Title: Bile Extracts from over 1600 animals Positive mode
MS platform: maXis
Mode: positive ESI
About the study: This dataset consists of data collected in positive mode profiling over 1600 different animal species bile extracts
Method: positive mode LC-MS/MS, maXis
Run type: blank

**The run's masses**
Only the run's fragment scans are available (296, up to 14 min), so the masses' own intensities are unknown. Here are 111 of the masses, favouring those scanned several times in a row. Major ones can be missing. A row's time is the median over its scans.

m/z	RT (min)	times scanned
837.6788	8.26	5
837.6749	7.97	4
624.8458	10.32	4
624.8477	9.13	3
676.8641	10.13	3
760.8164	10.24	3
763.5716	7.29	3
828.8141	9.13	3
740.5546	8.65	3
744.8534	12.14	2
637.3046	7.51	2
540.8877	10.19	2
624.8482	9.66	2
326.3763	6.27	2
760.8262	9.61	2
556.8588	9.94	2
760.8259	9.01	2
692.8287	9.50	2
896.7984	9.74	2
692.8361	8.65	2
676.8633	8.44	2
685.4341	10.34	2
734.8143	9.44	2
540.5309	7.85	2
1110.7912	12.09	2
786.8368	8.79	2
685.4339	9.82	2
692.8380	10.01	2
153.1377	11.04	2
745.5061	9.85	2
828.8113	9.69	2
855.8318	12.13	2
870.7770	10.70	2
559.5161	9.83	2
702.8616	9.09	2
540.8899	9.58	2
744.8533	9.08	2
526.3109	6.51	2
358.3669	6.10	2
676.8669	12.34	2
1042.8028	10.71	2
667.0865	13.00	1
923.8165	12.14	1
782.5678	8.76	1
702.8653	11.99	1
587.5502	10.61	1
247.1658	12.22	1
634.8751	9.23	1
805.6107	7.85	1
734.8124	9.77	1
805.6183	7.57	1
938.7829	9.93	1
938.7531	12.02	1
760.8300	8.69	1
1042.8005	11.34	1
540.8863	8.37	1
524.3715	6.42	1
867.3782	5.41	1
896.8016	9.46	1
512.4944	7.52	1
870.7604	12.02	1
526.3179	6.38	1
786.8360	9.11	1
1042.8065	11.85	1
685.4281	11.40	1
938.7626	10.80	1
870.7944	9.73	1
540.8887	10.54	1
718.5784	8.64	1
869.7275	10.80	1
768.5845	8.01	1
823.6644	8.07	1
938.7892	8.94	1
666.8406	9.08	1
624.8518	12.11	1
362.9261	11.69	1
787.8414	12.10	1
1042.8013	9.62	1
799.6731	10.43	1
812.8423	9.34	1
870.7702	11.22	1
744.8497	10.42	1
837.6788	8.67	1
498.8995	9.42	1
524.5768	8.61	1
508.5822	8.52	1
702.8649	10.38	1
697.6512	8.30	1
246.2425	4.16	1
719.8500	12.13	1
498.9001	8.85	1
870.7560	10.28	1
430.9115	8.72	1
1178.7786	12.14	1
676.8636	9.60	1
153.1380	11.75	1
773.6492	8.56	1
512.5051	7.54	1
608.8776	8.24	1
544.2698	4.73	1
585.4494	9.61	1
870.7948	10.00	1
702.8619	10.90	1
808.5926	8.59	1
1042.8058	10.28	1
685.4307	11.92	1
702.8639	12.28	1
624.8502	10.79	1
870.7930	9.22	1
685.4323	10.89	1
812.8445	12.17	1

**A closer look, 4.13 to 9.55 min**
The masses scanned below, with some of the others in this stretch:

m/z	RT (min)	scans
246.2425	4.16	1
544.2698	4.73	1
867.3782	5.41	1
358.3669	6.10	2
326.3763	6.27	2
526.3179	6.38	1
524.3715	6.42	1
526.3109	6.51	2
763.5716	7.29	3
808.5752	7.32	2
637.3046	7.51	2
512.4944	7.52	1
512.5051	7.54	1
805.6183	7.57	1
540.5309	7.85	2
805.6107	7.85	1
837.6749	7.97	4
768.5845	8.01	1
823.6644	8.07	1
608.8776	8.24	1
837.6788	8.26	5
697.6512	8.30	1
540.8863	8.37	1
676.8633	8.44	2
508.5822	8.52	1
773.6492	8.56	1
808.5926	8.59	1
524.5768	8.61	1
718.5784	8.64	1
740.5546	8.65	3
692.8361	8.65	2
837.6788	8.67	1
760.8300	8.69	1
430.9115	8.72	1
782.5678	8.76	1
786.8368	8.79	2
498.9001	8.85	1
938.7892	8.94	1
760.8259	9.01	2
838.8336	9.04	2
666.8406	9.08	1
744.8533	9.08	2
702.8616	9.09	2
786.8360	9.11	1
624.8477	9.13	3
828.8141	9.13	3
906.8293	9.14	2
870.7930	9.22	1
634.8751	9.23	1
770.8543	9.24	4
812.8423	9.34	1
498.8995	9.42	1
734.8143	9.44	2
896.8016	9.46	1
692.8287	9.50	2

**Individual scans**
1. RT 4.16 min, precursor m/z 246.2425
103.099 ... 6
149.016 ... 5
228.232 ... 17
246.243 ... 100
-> Tentative composition C14H32NO2+. (p = 0.88).
Peak formulas, by exact mass:
- 246.243 precursor
- 228.232 C14H30NO+ (H2O lost)

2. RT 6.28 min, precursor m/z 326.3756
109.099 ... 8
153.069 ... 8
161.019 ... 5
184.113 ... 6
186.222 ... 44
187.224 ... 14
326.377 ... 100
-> Tentatively Didecyl-dimethylammonium, CCCCCCCCCC[N+](C)(C)CCCCCCCCCC or a related isomer (C22H48N, [M]+). (p = 0.56). Likely class: Organonitrogen compounds.
Peak formulas, by exact mass:
- 326.377 precursor
- 186.222 C12H28N+

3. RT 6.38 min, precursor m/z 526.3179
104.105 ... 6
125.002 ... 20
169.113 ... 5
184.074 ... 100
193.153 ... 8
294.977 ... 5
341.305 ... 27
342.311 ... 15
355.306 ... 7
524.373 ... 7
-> Tentative composition C24H49NO9P+. (p = 0.51). Likely class: Glycerophospholipids.
Peak formulas, by exact mass:
- 341.305 C21H41O3+

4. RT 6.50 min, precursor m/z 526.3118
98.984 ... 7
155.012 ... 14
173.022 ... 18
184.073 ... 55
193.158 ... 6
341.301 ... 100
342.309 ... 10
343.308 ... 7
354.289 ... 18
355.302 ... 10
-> Tentatively the lipid LPS 18:0 (C24H48NO9P, [M+H]+). (p = 0.55).
Peak formulas, by exact mass:
- 341.301 C21H41O3+
- 193.158 C13H21O+
- 184.073 C5H15NO4P+
- 98.984 H4O4P+

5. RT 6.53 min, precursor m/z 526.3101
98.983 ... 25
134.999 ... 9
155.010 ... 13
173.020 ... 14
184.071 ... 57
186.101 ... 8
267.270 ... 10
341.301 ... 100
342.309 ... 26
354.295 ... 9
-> Tentative composition C24H49NO9P+. (p = 0.76). Likely class: Glycerophospholipids. A better scan would help confirm this.
Peak formulas, by exact mass:
- 341.301 C21H41O3+
- 267.270 C18H35O+
- 173.020 C3H10O6P+
- 155.010 C3H8O5P+
- 98.983 H4O4P+

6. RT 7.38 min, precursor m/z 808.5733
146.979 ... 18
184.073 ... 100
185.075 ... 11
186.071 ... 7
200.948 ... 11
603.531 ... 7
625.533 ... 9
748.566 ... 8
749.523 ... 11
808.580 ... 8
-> Tentative composition C42H83NO11P+. The call may need more than this one scan. (p = 0.52).
Peak formulas, by exact mass:
- 184.073 C5H15NO4P+
Structure candidates for C42H82NO11P [M+H]+, most likely first:
- CCCCCCCCCCCCCCCC(=O)OCC(COP(=O)([O-])OCC[N+](C)(C)C)OC(=O)CCCCCCCC1OOC(CCCCCCCC)O1: 0.15
- not listed: 0.85

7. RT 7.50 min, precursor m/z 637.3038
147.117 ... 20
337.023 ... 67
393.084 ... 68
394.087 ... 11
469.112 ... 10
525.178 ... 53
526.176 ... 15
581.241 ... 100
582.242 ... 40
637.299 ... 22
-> Tentative composition C33H51O8P2+. (p = 0.58).
Peak formulas, by exact mass:
- 637.299 precursor
- 581.241 C29H43O8P2+ (C4H8 lost)
- 525.178 C25H35O8P2+
- 393.084 C15H23O8P2+
- 147.117 C11H15+
Structure candidates for C33H50O8P2 [M+H]+, most likely first:
- CC(C)(C)c1ccc(OP2(=O)OCC3(CO2)COP(=O)(Oc2ccc(C(C)(C)C)cc2C(C)(C)C)OC3)c(C(C)(C)C)c1: 0.47
- not listed: 0.53

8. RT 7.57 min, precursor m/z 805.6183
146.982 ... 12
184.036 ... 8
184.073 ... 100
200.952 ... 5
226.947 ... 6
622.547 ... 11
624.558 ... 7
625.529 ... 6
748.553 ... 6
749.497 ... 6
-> Ion C47H86N2O6P+, likely [M+H]+ of C47H85N2O6P; structure open. (p = 0.80). Likely class: Sphingolipids.
Peak formulas, by exact mass:
- 184.073 C5H15NO4P+
- 184.036 C4H11NO5P+

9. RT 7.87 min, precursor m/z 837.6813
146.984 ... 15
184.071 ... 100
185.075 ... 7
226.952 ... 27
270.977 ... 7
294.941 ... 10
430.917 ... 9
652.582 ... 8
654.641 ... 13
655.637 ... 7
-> Ion C49H94N2O6P+, likely [M+H]+ of C49H93N2O6P; structure open. (p = 0.74). Likely class: Sphingolipids.
Peak formulas, by exact mass:
- 184.071 C5H15NO4P+
- 146.984 C4H4O4P+

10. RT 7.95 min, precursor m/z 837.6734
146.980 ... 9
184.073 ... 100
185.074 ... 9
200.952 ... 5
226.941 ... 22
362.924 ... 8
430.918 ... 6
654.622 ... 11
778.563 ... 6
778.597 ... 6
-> Tentative composition C49H94N2O6P+. A better scan would help confirm this. (p = 0.71).
Peak formulas, by exact mass:
- 184.073 C5H15NO4P+

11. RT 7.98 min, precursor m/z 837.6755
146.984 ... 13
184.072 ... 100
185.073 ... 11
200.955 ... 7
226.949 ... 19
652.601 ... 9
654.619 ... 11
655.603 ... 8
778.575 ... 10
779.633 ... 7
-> Tentative composition C49H94N2O6P+. A better scan would help confirm this. (p = 0.70).
Peak formulas, by exact mass:
- 779.633 C47H88O6P+ (C2H6N2 lost)
- 654.619 C44H80NO2+
- 652.601 C44H78NO2+
- 184.072 C5H15NO4P+
- 146.984 C4H4O4P+

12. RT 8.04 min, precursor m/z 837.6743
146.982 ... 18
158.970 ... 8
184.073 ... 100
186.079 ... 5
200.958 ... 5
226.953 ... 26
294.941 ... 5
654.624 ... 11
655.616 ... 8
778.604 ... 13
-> Tentatively the lipid SM 44:4;O2 (C49H93N2O6P, [M+H]+). A better scan would help confirm this. (p = 0.68).
Peak formulas, by exact mass:
- 778.604 C46H85NO6P+ (C3H9N lost)
- 184.073 C5H15NO4P+

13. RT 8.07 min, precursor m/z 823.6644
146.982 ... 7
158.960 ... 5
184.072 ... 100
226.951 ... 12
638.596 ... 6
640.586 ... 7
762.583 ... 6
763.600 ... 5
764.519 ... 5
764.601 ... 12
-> Likely the lipid SM 43:4;O2 (C48H91N2O6P, [M+H]+). (p = 0.71).
Peak formulas, by exact mass:
- 764.601 C45H83NO6P+ (C3H9N lost)
- 763.600 C46H84O6P+ (C2H8N2 lost)
- 184.072 C5H15NO4P+

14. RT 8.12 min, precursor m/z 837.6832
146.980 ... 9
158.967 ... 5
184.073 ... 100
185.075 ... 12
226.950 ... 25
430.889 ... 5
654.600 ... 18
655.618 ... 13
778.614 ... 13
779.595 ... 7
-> Tentative composition C49H94N2O6P+. (p = 0.58).
Peak formulas, by exact mass:
- 778.614 C46H85NO6P+ (C3H9N lost)
- 184.073 C5H15NO4P+

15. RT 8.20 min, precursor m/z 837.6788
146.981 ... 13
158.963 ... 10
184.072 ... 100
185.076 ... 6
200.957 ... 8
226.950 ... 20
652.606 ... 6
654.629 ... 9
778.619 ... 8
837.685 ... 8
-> Tentative composition C47H95N2NaO6P+. A better scan would help confirm this. (p = 0.88)

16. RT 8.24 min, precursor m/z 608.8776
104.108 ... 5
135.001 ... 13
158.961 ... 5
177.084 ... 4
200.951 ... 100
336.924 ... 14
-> Reads as inorganic or metal-containing ion. (p = 0.80)

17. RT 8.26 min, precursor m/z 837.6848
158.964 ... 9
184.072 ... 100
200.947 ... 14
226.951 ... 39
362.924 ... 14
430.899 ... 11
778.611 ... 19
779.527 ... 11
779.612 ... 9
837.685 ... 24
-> Tentative composition C49H94N2O6P+. (p = 0.56).
Peak formulas, by exact mass:
- 837.685 precursor
- 778.611 C46H85NO6P+ (C3H9N lost)
- 184.072 C5H15NO4P+

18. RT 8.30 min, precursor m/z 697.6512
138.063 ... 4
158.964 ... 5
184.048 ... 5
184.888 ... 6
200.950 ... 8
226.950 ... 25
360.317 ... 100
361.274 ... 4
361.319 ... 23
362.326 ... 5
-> Composition C44H86N2NaO2+; not identified further. This ion alone may not settle the call.

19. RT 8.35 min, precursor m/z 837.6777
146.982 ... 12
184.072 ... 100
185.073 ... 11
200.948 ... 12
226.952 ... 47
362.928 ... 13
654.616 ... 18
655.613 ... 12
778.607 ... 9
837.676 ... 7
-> Tentatively the lipid SM 44:4;O2 (C49H93N2O6P, [M+H]+). (p = 0.57).
Peak formulas, by exact mass:
- 837.676 precursor
- 778.607 C46H85NO6P+ (C3H9N lost)
- 654.616 C44H80NO2+
- 184.072 C5H15NO4P+

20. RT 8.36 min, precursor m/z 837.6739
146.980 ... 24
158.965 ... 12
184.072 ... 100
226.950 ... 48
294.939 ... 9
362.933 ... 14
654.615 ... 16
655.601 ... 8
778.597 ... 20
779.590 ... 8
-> Tentative composition C47H95N2NaO6P+. A better scan would help confirm this. (p = 0.75)

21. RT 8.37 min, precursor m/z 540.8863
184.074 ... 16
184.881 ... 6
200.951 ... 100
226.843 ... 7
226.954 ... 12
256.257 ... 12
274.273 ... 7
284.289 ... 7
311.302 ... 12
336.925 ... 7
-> Reads as inorganic or metal-containing ion. (p = 0.80)

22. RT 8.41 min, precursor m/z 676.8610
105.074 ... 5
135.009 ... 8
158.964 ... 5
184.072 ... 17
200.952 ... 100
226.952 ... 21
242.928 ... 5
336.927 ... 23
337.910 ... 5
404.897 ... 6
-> Reads as inorganic or metal-containing ion. (p = 0.80)

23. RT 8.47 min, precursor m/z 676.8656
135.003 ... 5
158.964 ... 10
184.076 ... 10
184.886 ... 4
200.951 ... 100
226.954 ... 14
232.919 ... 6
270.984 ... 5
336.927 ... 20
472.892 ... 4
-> Reads as inorganic or metal-containing ion. (p = 0.80)

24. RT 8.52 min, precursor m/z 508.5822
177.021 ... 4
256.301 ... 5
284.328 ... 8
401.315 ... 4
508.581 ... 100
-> Tentative composition C35H74N+. A better scan would help confirm this.

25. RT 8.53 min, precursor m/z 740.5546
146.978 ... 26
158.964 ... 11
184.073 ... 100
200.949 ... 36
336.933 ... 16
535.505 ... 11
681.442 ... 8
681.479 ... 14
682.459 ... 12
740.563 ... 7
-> Likely the lipid PC O-34:4 (C42H78NO7P, [M+H]+). (p = 0.73).
Peak formulas, by exact mass:
- 740.563 precursor
- 681.479 C39H70O7P+ (C3H9N lost)
- 535.505 C35H67O3+
- 184.073 C5H15NO4P+

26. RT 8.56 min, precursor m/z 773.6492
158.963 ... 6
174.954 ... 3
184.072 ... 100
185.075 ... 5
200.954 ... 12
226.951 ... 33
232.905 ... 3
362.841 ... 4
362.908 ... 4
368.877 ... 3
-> Likely the lipid SM 39:1;O2 (C44H89N2O6P, [M+H]+). (p = 0.74).
Peak formulas, by exact mass:
- 184.072 C5H15NO4P+

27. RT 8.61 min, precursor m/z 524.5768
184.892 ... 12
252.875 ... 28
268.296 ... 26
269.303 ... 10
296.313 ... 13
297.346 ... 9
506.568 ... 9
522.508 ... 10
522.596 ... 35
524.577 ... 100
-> Tentative composition C35H74NO+. A better scan would help confirm this.

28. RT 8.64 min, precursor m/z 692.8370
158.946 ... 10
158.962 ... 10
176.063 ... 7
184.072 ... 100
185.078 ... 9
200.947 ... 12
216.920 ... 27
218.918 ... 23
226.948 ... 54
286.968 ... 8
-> Reads as inorganic or metal-containing ion. (p = 0.80)

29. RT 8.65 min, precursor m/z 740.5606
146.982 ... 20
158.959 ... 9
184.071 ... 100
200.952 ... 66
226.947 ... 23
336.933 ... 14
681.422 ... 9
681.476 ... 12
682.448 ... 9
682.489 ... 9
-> Tentative composition C42H79NO7P+. Some main peaks are unassigned, so the spectrum may be mixed.

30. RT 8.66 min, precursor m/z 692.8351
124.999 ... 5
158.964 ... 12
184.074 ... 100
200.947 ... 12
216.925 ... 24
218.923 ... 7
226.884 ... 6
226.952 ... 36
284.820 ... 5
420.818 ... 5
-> Reads as inorganic or metal-containing ion. (p = 0.80)

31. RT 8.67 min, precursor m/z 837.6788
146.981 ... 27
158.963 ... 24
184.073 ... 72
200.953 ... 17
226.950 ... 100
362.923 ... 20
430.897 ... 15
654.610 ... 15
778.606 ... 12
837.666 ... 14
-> Tentative composition C47H95N2NaO6P+. A better scan would help confirm this.

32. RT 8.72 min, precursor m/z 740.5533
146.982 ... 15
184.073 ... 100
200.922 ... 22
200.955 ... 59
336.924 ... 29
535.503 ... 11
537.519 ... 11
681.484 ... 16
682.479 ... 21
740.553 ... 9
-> Tentatively the lipid PC O-34:4 (C42H78NO7P, [M+H]+). (p = 0.64).
Peak formulas, by exact mass:
- 740.553 precursor
- 682.479 C38H69NO7P+ (C4H10 lost)
- 681.484 C39H70O7P+ (C3H9N lost)
- 184.073 C5H15NO4P+

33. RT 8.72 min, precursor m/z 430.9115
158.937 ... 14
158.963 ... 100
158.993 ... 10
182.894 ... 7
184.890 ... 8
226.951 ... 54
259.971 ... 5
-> Reads as salt cluster ion. (p = 0.80)

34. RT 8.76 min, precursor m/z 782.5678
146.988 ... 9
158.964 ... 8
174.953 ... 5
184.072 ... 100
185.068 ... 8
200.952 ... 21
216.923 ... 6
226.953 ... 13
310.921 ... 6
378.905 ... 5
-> Likely the lipid PC 36:4 (C44H80NO8P, [M+H]+). (p = 0.74).
Peak formulas, by exact mass:
- 184.072 C5H15NO4P+

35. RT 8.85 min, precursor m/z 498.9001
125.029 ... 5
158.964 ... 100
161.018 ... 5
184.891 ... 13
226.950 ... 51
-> Reads as salt cluster ion. A better scan would help confirm this. (p = 0.78)

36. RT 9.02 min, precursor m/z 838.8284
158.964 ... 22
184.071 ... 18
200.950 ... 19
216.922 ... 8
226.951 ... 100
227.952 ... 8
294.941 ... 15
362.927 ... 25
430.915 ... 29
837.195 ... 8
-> Reads as salt cluster ion (C9H8O17F12P2Na7+). (p = 0.76)

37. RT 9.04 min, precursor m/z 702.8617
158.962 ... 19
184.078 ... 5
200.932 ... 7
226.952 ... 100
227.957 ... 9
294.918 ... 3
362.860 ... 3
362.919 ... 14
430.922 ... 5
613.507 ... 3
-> Reads as salt cluster ion. A better scan would help confirm this. (p = 0.80)

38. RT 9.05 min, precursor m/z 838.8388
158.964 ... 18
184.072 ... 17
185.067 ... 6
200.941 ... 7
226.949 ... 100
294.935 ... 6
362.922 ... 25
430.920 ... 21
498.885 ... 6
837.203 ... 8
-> Reads as salt cluster ion. (p = 0.89)

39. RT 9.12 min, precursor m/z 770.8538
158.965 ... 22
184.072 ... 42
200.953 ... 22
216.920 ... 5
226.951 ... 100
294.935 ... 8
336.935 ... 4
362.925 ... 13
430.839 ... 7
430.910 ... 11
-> Reads as salt cluster ion. A better scan would help confirm this. (p = 0.88)

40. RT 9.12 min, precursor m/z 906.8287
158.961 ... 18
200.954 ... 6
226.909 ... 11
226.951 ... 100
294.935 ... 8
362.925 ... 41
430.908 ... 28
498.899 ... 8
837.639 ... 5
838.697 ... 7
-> Reads as salt cluster ion. (p = 0.90)

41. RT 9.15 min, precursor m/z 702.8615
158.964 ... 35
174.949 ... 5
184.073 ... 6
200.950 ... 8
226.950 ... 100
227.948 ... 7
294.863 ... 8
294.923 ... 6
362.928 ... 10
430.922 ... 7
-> Reads as salt cluster ion. A better scan would help confirm this. (p = 0.80)

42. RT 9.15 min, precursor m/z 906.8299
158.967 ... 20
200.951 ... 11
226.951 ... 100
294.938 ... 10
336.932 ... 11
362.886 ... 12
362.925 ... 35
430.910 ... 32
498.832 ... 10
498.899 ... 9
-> Reads as salt cluster ion. (p = 0.90)

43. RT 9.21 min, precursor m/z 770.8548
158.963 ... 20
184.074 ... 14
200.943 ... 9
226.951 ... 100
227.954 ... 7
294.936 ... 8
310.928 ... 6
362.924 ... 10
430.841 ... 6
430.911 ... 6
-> Reads as salt cluster ion. A better scan would help confirm this. (p = 0.88)

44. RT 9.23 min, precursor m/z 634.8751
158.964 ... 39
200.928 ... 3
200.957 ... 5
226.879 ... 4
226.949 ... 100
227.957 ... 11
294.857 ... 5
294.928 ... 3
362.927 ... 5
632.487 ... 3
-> Reads as salt cluster ion. (p = 0.80)

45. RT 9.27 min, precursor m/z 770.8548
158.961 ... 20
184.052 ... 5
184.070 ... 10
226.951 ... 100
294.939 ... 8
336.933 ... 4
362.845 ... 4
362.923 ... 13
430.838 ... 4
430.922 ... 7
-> Reads as salt cluster ion. (p = 0.90)

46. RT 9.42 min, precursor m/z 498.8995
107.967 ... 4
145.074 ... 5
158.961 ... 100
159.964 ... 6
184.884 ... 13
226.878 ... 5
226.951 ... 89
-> Reads as salt cluster ion. (p = 0.80)

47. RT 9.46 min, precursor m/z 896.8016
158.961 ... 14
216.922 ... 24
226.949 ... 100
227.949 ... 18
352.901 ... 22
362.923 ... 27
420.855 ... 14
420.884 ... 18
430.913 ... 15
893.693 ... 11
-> Reads as salt cluster ion (C12H12O24ClNa14+). (p = 0.59)

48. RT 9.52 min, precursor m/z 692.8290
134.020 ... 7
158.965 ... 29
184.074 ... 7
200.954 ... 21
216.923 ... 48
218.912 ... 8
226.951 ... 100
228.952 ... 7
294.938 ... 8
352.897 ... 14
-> Reads as inorganic or metal-containing ion. (p = 0.80)

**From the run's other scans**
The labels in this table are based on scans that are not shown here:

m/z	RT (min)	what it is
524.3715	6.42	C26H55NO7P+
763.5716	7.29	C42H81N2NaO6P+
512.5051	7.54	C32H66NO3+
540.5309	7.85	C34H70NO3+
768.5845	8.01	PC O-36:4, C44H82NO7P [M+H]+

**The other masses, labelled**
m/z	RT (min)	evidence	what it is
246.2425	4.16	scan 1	tentatively C14H32NO2+
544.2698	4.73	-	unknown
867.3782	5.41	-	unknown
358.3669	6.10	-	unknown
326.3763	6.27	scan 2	tentatively Didecyl-dimethylammonium or an isomer, C22H48N [M]+, usually a lab contaminant
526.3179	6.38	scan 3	tentatively C24H49NO9P+
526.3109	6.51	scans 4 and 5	tentatively LPS 18:0, C24H48NO9P [M+H]+
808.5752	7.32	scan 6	tentatively C42H83NO11P+
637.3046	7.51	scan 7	tentatively C33H51O8P2+
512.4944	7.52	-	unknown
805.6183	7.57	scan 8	probably C47H85N2O6P [M+H]+
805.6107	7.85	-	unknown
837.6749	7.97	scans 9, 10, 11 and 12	tentatively SM 44:4;O2, C49H93N2O6P [M+H]+
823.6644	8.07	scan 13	likely SM 43:4;O2, C48H91N2O6P [M+H]+
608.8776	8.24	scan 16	probably an inorganic or metal-containing ion
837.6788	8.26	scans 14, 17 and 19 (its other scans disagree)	tentatively SM 44:4;O2, C49H93N2O6P [M+H]+
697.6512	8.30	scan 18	probably C44H86N2NaO2+
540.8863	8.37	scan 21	probably an inorganic or metal-containing ion
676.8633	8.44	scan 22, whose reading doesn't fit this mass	unknown
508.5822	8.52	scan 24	tentatively C35H74N+
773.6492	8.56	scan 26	likely SM 39:1;O2, C44H89N2O6P [M+H]+
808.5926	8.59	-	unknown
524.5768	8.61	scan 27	tentatively C35H74NO+
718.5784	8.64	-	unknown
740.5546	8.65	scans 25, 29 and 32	likely PC O-34:4, C42H78NO7P [M+H]+
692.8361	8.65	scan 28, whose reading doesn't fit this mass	unknown
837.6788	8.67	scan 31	tentatively C47H95N2NaO6P+
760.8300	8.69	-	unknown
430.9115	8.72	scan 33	probably a salt cluster ion
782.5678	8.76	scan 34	likely PC 36:4, C44H80NO8P [M+H]+
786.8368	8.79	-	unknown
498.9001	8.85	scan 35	probably a salt cluster ion
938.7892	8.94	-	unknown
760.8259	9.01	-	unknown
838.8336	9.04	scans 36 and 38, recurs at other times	probably a salt cluster ion (perhaps background, or a peak's tail)
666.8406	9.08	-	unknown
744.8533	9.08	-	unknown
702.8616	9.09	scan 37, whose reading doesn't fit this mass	unknown
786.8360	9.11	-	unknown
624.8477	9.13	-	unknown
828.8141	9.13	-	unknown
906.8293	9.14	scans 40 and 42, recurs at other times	probably a salt cluster ion (perhaps background, or a peak's tail)
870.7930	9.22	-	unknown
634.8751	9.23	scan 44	probably a salt cluster ion
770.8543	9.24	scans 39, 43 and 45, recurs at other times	probably a salt cluster ion (perhaps background, or a peak's tail)
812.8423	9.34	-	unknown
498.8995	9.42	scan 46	probably a salt cluster ion
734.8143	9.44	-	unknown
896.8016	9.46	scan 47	probably a salt cluster ion
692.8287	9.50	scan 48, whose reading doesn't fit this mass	unknown